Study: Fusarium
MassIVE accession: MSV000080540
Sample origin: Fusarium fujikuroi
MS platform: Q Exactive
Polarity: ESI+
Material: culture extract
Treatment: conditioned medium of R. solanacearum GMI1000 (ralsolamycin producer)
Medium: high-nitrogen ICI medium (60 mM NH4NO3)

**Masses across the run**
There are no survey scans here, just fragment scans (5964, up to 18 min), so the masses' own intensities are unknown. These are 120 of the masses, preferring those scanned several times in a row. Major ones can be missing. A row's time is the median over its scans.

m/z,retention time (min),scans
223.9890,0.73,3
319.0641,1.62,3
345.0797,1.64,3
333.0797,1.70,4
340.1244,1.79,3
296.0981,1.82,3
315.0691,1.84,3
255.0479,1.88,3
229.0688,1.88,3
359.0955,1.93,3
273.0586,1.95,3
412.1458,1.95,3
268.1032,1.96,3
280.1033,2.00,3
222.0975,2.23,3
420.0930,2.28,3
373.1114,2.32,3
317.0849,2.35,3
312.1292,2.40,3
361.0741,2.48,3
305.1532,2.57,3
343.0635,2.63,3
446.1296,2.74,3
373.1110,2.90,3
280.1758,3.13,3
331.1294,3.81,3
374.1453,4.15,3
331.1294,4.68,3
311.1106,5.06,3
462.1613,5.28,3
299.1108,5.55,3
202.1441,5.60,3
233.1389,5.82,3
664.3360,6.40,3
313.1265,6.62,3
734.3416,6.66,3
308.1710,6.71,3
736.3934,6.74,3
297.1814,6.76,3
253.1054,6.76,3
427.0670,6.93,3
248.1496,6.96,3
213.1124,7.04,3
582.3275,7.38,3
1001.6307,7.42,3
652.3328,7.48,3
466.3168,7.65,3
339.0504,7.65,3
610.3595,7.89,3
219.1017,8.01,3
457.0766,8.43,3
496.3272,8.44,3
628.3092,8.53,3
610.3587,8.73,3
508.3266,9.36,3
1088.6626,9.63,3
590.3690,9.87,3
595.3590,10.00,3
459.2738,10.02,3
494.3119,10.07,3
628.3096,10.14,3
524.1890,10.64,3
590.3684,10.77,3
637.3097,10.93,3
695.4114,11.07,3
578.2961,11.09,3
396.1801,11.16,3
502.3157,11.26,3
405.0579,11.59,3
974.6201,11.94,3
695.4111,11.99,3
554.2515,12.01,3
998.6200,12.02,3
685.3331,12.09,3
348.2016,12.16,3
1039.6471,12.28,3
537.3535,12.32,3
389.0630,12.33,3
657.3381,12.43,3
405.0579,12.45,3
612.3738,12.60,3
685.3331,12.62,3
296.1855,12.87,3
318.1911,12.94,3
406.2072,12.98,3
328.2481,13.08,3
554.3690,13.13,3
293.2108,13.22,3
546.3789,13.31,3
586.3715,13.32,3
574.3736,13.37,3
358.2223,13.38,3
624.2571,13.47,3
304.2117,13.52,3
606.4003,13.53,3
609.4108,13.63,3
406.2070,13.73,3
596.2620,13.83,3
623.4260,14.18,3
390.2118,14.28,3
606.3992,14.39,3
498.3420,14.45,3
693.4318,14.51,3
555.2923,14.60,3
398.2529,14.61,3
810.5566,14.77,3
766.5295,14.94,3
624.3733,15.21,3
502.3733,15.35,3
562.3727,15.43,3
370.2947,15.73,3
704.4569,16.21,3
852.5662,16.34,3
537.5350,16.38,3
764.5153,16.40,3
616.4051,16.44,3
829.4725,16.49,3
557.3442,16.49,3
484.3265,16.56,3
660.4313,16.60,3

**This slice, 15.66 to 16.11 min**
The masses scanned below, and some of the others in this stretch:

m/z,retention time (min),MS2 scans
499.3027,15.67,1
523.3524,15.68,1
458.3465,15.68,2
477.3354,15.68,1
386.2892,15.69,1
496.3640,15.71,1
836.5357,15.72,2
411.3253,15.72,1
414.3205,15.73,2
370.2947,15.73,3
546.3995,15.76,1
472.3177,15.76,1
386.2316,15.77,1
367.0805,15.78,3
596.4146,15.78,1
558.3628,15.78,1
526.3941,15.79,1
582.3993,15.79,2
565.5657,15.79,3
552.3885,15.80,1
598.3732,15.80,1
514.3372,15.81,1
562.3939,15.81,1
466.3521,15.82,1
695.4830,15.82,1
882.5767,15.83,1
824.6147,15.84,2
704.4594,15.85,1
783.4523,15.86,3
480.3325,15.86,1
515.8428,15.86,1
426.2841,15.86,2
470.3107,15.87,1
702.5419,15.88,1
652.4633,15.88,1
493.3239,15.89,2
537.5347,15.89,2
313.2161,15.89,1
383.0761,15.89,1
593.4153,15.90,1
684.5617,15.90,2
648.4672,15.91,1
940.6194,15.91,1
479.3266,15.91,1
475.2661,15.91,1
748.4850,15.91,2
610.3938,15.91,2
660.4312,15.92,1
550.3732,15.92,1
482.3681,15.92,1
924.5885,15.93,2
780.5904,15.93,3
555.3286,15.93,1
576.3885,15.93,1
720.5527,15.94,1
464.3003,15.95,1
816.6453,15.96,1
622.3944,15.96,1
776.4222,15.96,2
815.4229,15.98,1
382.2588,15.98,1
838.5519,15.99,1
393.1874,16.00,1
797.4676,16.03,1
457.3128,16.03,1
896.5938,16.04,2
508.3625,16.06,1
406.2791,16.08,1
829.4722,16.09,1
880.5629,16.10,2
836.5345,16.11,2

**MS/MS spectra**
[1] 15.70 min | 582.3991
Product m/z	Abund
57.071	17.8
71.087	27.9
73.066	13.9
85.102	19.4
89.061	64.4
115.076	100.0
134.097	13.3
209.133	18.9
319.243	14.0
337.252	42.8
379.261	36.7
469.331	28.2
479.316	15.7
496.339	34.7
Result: Likely formula C32H52O8 ([M+NH4]+, ion C32H56NO8+). This ion alone may not settle the call.
Peaks: 57.071 C4H9+ | 71.087 C5H11+ | 73.066 C4H9O+ | 85.102 C6H13+ | 115.076 C6H11O2+ | 209.133 C16H17+ | 319.243 C24H31+ | 469.331 C30H45O4+ | 479.316 C31H43O4+ | 496.339 C28H48O7+•

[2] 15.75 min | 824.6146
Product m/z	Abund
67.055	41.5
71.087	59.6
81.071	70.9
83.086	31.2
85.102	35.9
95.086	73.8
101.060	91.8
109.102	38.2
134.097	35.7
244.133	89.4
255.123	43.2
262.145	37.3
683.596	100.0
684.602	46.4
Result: [M+H]+ of PE 42:4, C47H86NO8P (rule-based lipid annotation).
Peaks: 67.055 C5H7+ | 71.087 C5H11+ | 81.071 C6H9+ | 83.086 C6H11+ | 85.102 C6H13+ | 95.086 C7H11+ | 101.060 C5H9O2+ | 109.102 C8H13+ | 134.097 C9H12N+ | 244.133 C15H18NO2+ | 255.123 C13H19O5+ | 262.145 C15H20NO3+

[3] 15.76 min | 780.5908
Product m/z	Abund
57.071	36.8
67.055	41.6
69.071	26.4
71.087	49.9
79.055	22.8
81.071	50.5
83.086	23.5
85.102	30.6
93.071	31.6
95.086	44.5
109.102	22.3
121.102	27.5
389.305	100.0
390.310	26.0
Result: Composition C45H83NO7P+; not identified further.
Peaks: 57.071 C4H9+ | 67.055 C5H7+ | 69.071 C5H9+ | 71.087 C5H11+ | 79.055 C6H7+ | 81.071 C6H9+ | 83.086 C6H11+ | 85.102 C6H13+ | 93.071 C7H9+ | 95.086 C7H11+ | 109.102 C8H13+ | 121.102 C9H13+ | 389.305 C25H41O3+

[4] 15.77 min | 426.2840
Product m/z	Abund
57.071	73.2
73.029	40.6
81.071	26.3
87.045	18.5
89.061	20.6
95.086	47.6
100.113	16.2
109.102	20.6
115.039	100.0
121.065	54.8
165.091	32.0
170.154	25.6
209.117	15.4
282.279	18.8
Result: Best ion formula, uncertain: C23H40NO6+.
Peaks: 57.071 C4H9+ | 73.029 C3H5O2+ | 81.071 C6H9+ | 87.045 C4H7O2+ | 95.086 C7H11+ | 109.102 C8H13+ | 115.039 C5H7O3+ | 121.065 C8H9O+ | 165.091 C10H13O2+ | 170.154 C10H20NO+ | 209.117 C12H17O3+

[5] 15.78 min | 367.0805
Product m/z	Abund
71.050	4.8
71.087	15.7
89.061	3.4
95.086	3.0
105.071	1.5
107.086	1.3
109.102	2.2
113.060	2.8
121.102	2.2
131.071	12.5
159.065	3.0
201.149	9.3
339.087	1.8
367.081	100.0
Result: Best ion formula, uncertain: C20H15O7+. This scan alone may not settle the call.

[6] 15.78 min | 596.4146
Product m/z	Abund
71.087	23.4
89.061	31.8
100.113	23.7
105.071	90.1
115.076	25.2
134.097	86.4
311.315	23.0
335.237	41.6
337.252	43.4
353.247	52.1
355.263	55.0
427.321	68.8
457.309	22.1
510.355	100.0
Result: Best ion formula, uncertain: C33H58NO8+.
Peaks: 71.087 C5H11+ | 105.071 C8H9+ | 115.076 C6H11O2+ | 510.355 C29H50O7+•

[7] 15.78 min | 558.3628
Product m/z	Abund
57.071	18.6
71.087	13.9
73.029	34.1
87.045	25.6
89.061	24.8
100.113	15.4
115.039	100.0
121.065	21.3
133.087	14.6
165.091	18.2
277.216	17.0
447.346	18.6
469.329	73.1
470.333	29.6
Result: Composition C29H52NO9+; not identified further.
Peaks: 57.071 C4H9+ | 71.087 C5H11+ | 73.029 C3H5O2+ | 87.045 C4H7O2+ | 89.061 C4H9O2+ | 115.039 C5H7O3+ | 121.065 C8H9O+ | 133.087 C6H13O3+ | 165.091 C10H13O2+ | 277.216 C18H29O2+

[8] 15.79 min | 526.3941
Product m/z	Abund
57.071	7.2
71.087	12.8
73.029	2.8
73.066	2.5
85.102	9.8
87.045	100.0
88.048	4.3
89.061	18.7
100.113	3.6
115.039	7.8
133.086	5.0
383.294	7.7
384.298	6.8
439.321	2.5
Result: Likely formula C26H52O9 ([M+NH4]+, ion C26H56NO9+).
Possible structures for C26H52O9 [M+NH4]+ (probability): CCCCCCCCCCOCCOCCOCCOCCOCCOCCOCCOC(C)=O, p=50% | something else, p=50%
Peaks: 57.071 C4H9+ | 71.087 C5H11+ | 85.102 C6H13+ | 87.045 C4H7O2+ | 89.061 C4H9O2+ | 115.039 C5H7O3+ | 133.086 C6H13O3+

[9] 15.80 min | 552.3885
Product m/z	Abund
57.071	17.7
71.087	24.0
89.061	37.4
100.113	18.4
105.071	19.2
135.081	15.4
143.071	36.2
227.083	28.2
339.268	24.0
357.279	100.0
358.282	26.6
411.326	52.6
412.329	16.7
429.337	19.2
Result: Likely formula C31H50O7 ([M+NH4]+, ion C31H54NO7+).
Possible structures for C31H50O7 [M+NH4]+ (probability): CC(CCC(=O)O)C1CCC2C3C(O)CC4CC(OC(=O)CCCCCC(=O)O)CCC4(C)C3CCC12C (in silico), p=5% | CC(CCC(=O)O)C1CCC2C3CCC4CC(OC(=O)CCCCCC(=O)O)CCC4(C)C3CC(O)C12C (in silico), p=5% | something else, p=90%
Peaks: 57.071 C4H9+ | 71.087 C5H11+ | 105.071 C8H9+ | 135.081 C9H11O+ | 357.279 C24H37O2+ | 411.326 C28H43O2+ | 429.337 C28H45O3+

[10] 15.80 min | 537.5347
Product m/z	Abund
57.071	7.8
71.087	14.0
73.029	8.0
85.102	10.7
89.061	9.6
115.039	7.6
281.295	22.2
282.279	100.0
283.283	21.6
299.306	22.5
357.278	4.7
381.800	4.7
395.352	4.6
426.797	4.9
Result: Composition C34H69N2O2+; not identified further. This scan alone may not settle the call.

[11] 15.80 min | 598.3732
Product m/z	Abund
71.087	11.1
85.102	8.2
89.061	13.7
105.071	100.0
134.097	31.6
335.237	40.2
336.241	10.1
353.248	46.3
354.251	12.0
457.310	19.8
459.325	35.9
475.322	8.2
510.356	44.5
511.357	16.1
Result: Fragments with one fitting formula: 134.097 C9H12N+, 105.071 C8H9+, 89.061 C4H9O2+, 85.102 C6H13+. Formula: undetermined. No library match.

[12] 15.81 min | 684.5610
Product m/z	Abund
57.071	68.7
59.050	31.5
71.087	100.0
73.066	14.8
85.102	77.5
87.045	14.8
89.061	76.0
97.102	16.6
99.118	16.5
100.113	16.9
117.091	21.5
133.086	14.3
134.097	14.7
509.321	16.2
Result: Likely formula C36H74O10 ([M+NH4]+, ion C36H78NO10+). Class: Organooxygen compounds.
Possible structures for C36H74O10 [M+NH4]+ (probability): CCCCCCCCCCCCOCC(C)OCC(C)OCC(C)OCC(C)OCC(C)OCC(C)OCCOCCOCCO, p=23% | CCCCCCCCCCCCCCCCCCOCCOCCOCCOCCOCCOCCOCCOCCOCCO, p=6% | CCCCCCCCCCCCCCOCC(C)OCC(C)OCC(C)OCC(C)OCCOCCOCCOCCOCCO, p=4% | something else, p=67%
Peaks: 57.071 C4H9+ | 59.050 C3H7O+ | 71.087 C5H11+ | 73.066 C4H9O+ | 85.102 C6H13+ | 87.045 C4H7O2+ | 97.102 C7H13+ | 99.118 C7H15+ | 117.091 C6H13O2+

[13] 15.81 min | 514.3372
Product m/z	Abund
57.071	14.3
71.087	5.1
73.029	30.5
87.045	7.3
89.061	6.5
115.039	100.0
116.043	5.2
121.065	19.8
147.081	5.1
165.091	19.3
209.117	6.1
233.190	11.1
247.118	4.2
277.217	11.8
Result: Likely formula C27H44O8 ([M+NH4]+, ion C27H48NO8+).
Peaks: 57.071 C4H9+ | 71.087 C5H11+ | 73.029 C3H5O2+ | 87.045 C4H7O2+ | 115.039 C5H7O3+ | 121.065 C8H9O+ | 147.081 C10H11O+ | 165.091 C10H13O2+ | 209.117 C12H17O3+ | 233.190 C16H25O+ | 247.118 C11H19O6+ | 277.217 C18H29O2+

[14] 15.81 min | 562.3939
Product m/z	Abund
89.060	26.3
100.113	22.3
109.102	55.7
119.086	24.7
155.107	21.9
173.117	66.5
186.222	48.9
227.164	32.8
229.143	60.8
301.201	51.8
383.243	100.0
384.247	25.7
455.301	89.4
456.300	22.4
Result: Best ion formula, uncertain: C29H56NO9+. This spectrum alone may not be enough to confirm it.
Peaks: 89.060 C4H9O2+ | 109.102 C8H13+ | 119.086 C9H11+ | 155.107 C9H15O2+ | 173.117 C9H17O3+ | 186.222 C12H28N+ | 301.201 C16H29O5+

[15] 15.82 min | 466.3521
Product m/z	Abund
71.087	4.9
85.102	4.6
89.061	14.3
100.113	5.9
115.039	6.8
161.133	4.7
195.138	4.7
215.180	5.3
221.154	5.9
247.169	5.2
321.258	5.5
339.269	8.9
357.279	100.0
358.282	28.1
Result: Likely formula C27H44O5 ([M+NH4]+, ion C27H48NO5+). Class: Steroids and steroid derivatives.
Peaks: 71.087 C5H11+ | 85.102 C6H13+ | 115.039 C5H7O3+ | 161.133 C12H17+ | 195.138 C12H19O2+ | 215.180 C16H23+ | 221.154 C14H21O2+ | 247.169 C16H23O2+ | 321.258 C24H33+ | 339.269 C24H35O+ | 357.279 C24H37O2+

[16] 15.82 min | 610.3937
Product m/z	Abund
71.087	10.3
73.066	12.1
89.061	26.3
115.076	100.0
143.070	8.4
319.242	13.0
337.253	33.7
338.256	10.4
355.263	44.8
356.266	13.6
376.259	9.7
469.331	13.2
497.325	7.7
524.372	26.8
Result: Fragments with one fitting formula: 115.076 C6H11O2+, 89.061 C4H9O2+. Formula: undetermined. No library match.

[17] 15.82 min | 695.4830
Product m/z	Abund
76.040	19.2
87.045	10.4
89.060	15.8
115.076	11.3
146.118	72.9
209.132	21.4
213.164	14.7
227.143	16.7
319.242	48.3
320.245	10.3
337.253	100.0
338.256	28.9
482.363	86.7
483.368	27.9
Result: Fragments with one fitting formula: 115.076 C6H11O2+, 89.060 C4H9O2+, 87.045 C4H7O2+, 76.040 C2H6NO2+. Formula candidates: C38H67N2O9+, score 0.38. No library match.

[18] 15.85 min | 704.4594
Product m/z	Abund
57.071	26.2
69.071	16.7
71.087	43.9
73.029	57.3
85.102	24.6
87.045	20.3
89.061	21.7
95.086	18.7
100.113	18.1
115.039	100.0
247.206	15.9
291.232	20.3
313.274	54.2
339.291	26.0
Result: Likely formula C36H62O12 ([M+NH4]+, ion C36H66NO12+).
Peaks: 57.071 C4H9+ | 69.071 C5H9+ | 71.087 C5H11+ | 73.029 C3H5O2+ | 85.102 C6H13+ | 87.045 C4H7O2+ | 89.061 C4H9O2+ | 95.086 C7H11+ | 115.039 C5H7O3+ | 247.206 C17H27O+ | 291.232 C19H31O2+ | 313.274 C19H37O3+ | 339.291 C21H39O3+

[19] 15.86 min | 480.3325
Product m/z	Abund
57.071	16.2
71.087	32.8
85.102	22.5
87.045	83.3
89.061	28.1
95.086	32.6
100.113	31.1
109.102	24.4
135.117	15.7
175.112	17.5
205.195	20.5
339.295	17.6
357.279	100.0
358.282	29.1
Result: Best ion formula, uncertain: C27H46NO6+.
Peaks: 57.071 C4H9+ | 71.087 C5H11+ | 85.102 C6H13+ | 87.045 C4H7O2+ | 95.086 C7H11+ | 109.102 C8H13+ | 135.117 C10H15+ | 175.112 C12H15O+ | 205.195 C15H25+ | 357.279 C24H37O2+

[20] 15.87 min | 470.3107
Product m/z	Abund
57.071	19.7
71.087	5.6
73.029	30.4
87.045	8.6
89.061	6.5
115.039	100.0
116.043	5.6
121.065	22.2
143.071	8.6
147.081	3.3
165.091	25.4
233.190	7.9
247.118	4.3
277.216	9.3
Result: Likely formula C25H40O7 ([M+NH4]+, ion C25H44NO7+). Class: Benzene and substituted derivatives.
Peaks: 57.071 C4H9+ | 71.087 C5H11+ | 73.029 C3H5O2+ | 87.045 C4H7O2+ | 115.039 C5H7O3+ | 121.065 C8H9O+ | 165.091 C10H13O2+ | 233.190 C16H25O+ | 247.118 C11H19O6+ | 277.216 C18H29O2+

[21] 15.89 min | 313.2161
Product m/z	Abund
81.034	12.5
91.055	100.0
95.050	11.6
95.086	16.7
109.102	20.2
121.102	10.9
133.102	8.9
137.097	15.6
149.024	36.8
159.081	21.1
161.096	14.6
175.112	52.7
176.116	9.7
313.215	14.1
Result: Composition C21H29O2+; not identified further.
Peaks: 81.034 C5H5O+ | 91.055 C7H7+ | 95.050 C6H7O+ | 95.086 C7H11+ | 109.102 C8H13+ | 121.102 C9H13+ | 133.102 C10H13+ | 137.097 C9H13O+ | 159.081 C11H11O+ | 161.096 C11H13O+ | 175.112 C12H15O+ | 313.215 precursor

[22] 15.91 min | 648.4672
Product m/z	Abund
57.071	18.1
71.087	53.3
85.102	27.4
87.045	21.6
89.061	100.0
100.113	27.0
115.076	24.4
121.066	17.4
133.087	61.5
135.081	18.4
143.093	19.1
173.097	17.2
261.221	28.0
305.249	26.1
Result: Composition C34H66NO10+; not identified further. Class: Phenol ethers.
Peaks: 57.071 C4H9+ | 71.087 C5H11+ | 85.102 C6H13+ | 87.045 C4H7O2+ | 115.076 C6H11O2+ | 121.066 C8H9O+ | 135.081 C9H11O+ | 173.097 C12H13O+ | 261.221 C18H29O+ | 305.249 C20H33O2+

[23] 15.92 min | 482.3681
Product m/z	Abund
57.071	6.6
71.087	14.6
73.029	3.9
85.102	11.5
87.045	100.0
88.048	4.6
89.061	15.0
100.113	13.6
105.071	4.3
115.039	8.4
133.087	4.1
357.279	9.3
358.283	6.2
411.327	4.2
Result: Likely formula C24H48O8 ([M+NH4]+, ion C24H52NO8+).
Possible structures for C24H48O8 [M+NH4]+ (probability): CCCCCCCCCCOCCOCCOCCOCCOCCOCCOC(C)=O, p=29% | something else, p=71%
Peaks: 57.071 C4H9+ | 71.087 C5H11+ | 85.102 C6H13+ | 87.045 C4H7O2+ | 89.061 C4H9O2+ | 105.071 C8H9+ | 115.039 C5H7O3+ | 133.087 C6H13O3+

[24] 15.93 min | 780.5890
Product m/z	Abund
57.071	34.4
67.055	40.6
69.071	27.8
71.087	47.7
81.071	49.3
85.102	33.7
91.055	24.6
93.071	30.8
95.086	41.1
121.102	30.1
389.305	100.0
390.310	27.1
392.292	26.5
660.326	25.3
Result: Composition C45H83NO7P+; not identified further. Class: Glycerophospholipids.
Peaks: 57.071 C4H9+ | 67.055 C5H7+ | 69.071 C5H9+ | 71.087 C5H11+ | 81.071 C6H9+ | 85.102 C6H13+ | 91.055 C7H7+ | 93.071 C7H9+ | 95.086 C7H11+ | 121.102 C9H13+ | 389.305 C25H41O3+ | 392.292 C24H40O4+•

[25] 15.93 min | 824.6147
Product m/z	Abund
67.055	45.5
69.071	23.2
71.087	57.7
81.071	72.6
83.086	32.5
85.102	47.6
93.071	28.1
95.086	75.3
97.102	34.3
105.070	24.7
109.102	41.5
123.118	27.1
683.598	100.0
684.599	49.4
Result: Composition C47H87NO8P+; not identified further.
Peaks: 67.055 C5H7+ | 69.071 C5H9+ | 71.087 C5H11+ | 81.071 C6H9+ | 83.086 C6H11+ | 85.102 C6H13+ | 93.071 C7H9+ | 95.086 C7H11+ | 97.102 C7H13+ | 105.070 C8H9+ | 109.102 C8H13+ | 123.118 C9H15+ | 683.598 C45H79O4+

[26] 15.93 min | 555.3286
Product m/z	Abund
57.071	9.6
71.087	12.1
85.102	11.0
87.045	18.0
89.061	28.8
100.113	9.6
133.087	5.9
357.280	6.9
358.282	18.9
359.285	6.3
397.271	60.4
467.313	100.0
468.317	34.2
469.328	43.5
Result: Best ion formula, uncertain: C31H48NaO7+. This ion alone may not settle the call.
Peaks: 57.071 C4H9+ | 71.087 C5H11+ | 85.102 C6H13+ | 87.045 C4H7O2+ | 357.280 C24H37O2+ | 397.271 C24H38NaO3+ | 467.313 C28H44NaO4+ (C3H4O3 lost) | 469.328 C28H46NaO4+ (C3H2O3 lost)

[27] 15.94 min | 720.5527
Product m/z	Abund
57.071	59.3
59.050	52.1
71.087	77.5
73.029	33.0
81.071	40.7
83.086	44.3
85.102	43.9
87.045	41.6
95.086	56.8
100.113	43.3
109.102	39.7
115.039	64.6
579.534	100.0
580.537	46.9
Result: Composition C39H79NO8P+; not identified further. Class: Glycerophospholipids.
Peaks: 57.071 C4H9+ | 59.050 C3H7O+ | 71.087 C5H11+ | 73.029 C3H5O2+ | 81.071 C6H9+ | 83.086 C6H11+ | 85.102 C6H13+ | 87.045 C4H7O2+ | 95.086 C7H11+ | 100.113 C6H14N+ | 109.102 C8H13+ | 115.039 C5H7O3+ | 579.534 C37H71O4+

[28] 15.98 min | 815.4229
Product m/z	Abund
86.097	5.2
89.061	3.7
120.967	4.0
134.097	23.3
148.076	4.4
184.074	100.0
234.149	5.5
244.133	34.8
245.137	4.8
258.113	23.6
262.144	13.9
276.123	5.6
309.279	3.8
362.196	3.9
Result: Fragments with one fitting formula: 134.097 C9H12N+, 86.097 C5H12N+. Formula: undetermined. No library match.

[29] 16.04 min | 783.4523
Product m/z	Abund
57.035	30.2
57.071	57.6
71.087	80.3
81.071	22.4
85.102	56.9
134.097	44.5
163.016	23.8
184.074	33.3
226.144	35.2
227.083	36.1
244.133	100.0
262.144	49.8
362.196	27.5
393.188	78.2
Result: Fragments with one fitting formula: 134.097 C9H12N+, 85.102 C6H13+, 81.071 C6H9+. Formula: undetermined. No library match.

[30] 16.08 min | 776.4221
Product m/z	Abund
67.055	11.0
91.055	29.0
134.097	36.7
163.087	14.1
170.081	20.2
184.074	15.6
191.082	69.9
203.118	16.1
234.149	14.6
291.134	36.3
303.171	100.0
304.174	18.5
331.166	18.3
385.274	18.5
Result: Fragments with one fitting formula: 134.097 C9H12N+, 91.055 C7H7+. Formula: undetermined. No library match.

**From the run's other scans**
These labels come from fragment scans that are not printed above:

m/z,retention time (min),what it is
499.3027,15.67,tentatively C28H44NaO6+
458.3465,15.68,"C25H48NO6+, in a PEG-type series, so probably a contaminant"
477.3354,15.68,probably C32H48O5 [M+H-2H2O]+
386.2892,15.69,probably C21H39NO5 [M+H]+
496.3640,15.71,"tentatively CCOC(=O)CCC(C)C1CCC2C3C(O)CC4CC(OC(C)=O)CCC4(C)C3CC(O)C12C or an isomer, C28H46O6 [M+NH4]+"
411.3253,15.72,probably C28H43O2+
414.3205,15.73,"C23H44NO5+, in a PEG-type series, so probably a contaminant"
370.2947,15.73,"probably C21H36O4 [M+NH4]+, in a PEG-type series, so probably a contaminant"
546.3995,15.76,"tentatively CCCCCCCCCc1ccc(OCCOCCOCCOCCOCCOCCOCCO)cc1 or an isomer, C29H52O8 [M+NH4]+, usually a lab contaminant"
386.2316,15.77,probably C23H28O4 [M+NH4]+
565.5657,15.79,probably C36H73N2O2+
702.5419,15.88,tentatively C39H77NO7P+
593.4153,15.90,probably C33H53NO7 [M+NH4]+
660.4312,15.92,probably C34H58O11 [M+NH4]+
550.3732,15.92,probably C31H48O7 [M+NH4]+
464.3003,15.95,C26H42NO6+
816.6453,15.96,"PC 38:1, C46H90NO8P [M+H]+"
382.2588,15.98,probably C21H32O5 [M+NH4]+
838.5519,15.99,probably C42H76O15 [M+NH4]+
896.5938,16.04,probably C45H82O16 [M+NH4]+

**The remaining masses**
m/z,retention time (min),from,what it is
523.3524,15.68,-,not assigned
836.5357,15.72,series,"probably an ethoxylated polymer, one of a series with steps of C2H4O"
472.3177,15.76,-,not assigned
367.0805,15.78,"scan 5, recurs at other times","tentatively C20H15O7+ (perhaps background, or a peak's tail)"
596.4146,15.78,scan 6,tentatively C33H58NO8+
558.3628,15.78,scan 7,C29H52NO9+
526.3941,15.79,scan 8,probably C26H52O9 [M+NH4]+
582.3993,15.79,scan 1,probably C32H52O8 [M+NH4]+
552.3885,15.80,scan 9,probably C31H50O7 [M+NH4]+
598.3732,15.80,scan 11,not assigned
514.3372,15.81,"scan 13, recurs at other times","probably C27H44O8 [M+NH4]+ (perhaps background, or a peak's tail)"
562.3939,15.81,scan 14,tentatively C29H56NO9+
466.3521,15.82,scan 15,probably C27H44O5 [M+NH4]+
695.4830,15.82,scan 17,not assigned
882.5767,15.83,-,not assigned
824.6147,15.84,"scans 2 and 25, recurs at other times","PE 42:4, C47H86NO8P [M+H]+ (perhaps background, or a peak's tail)"
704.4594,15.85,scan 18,"probably C36H62O12 [M+NH4]+, in a PEG-type series, so probably a contaminant"
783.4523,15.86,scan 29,not assigned
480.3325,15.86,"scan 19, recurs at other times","tentatively C27H46NO6+ (perhaps background, or a peak's tail)"
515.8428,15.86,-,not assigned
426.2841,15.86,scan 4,tentatively C23H40NO6+
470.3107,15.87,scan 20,probably C25H40O7 [M+NH4]+
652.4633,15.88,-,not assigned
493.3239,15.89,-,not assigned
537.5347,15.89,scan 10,probably C34H69N2O2+
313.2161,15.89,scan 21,C21H29O2+
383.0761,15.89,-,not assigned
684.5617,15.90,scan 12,probably C36H74O10 [M+NH4]+
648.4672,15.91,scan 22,C34H66NO10+
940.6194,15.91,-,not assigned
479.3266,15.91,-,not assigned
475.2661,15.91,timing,probably [M+Na]+ of the molecule that gives 470.3107 (C25H40O7)
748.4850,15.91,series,"probably an ethoxylated polymer, one of a series with steps of C2H4O"
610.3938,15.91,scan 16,not assigned
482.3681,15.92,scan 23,probably C24H48O8 [M+NH4]+
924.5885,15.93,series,"probably an ethoxylated polymer, one of a series with steps of C2H4O"
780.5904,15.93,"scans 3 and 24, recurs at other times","C45H83NO7P+ (perhaps background, or a peak's tail)"
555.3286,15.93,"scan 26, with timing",probably [M+Na]+ of the molecule that gives 550.3732 (C31H48O7)
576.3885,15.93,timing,probably [M+H]+ of the molecule that gives 593.4153 (C33H53NO7)
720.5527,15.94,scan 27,C39H79NO8P+
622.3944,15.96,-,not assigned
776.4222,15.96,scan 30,not assigned
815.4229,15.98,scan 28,not assigned
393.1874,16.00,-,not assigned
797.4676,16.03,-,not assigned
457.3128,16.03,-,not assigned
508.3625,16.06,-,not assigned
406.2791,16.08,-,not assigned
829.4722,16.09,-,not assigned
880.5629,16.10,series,"probably an ethoxylated polymer, one of a series with steps of C2H4O"
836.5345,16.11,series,"probably an ethoxylated polymer, one of a series with steps of C2H4O"

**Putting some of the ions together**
- At 15.87 min, 2 masses probably come from one molecule, C25H40O7: 470.3107 [M+NH4]+ and 475.2661 [M+Na]+.
- At 15.90 min, 2 masses probably come from one molecule, C33H53NO7: 593.4153 [M+NH4]+ and 576.3885 [M+H]+.
- At 15.92 min, 2 masses probably come from one molecule, C31H48O7: 550.3732 [M+NH4]+ and 555.3286 [M+Na]+.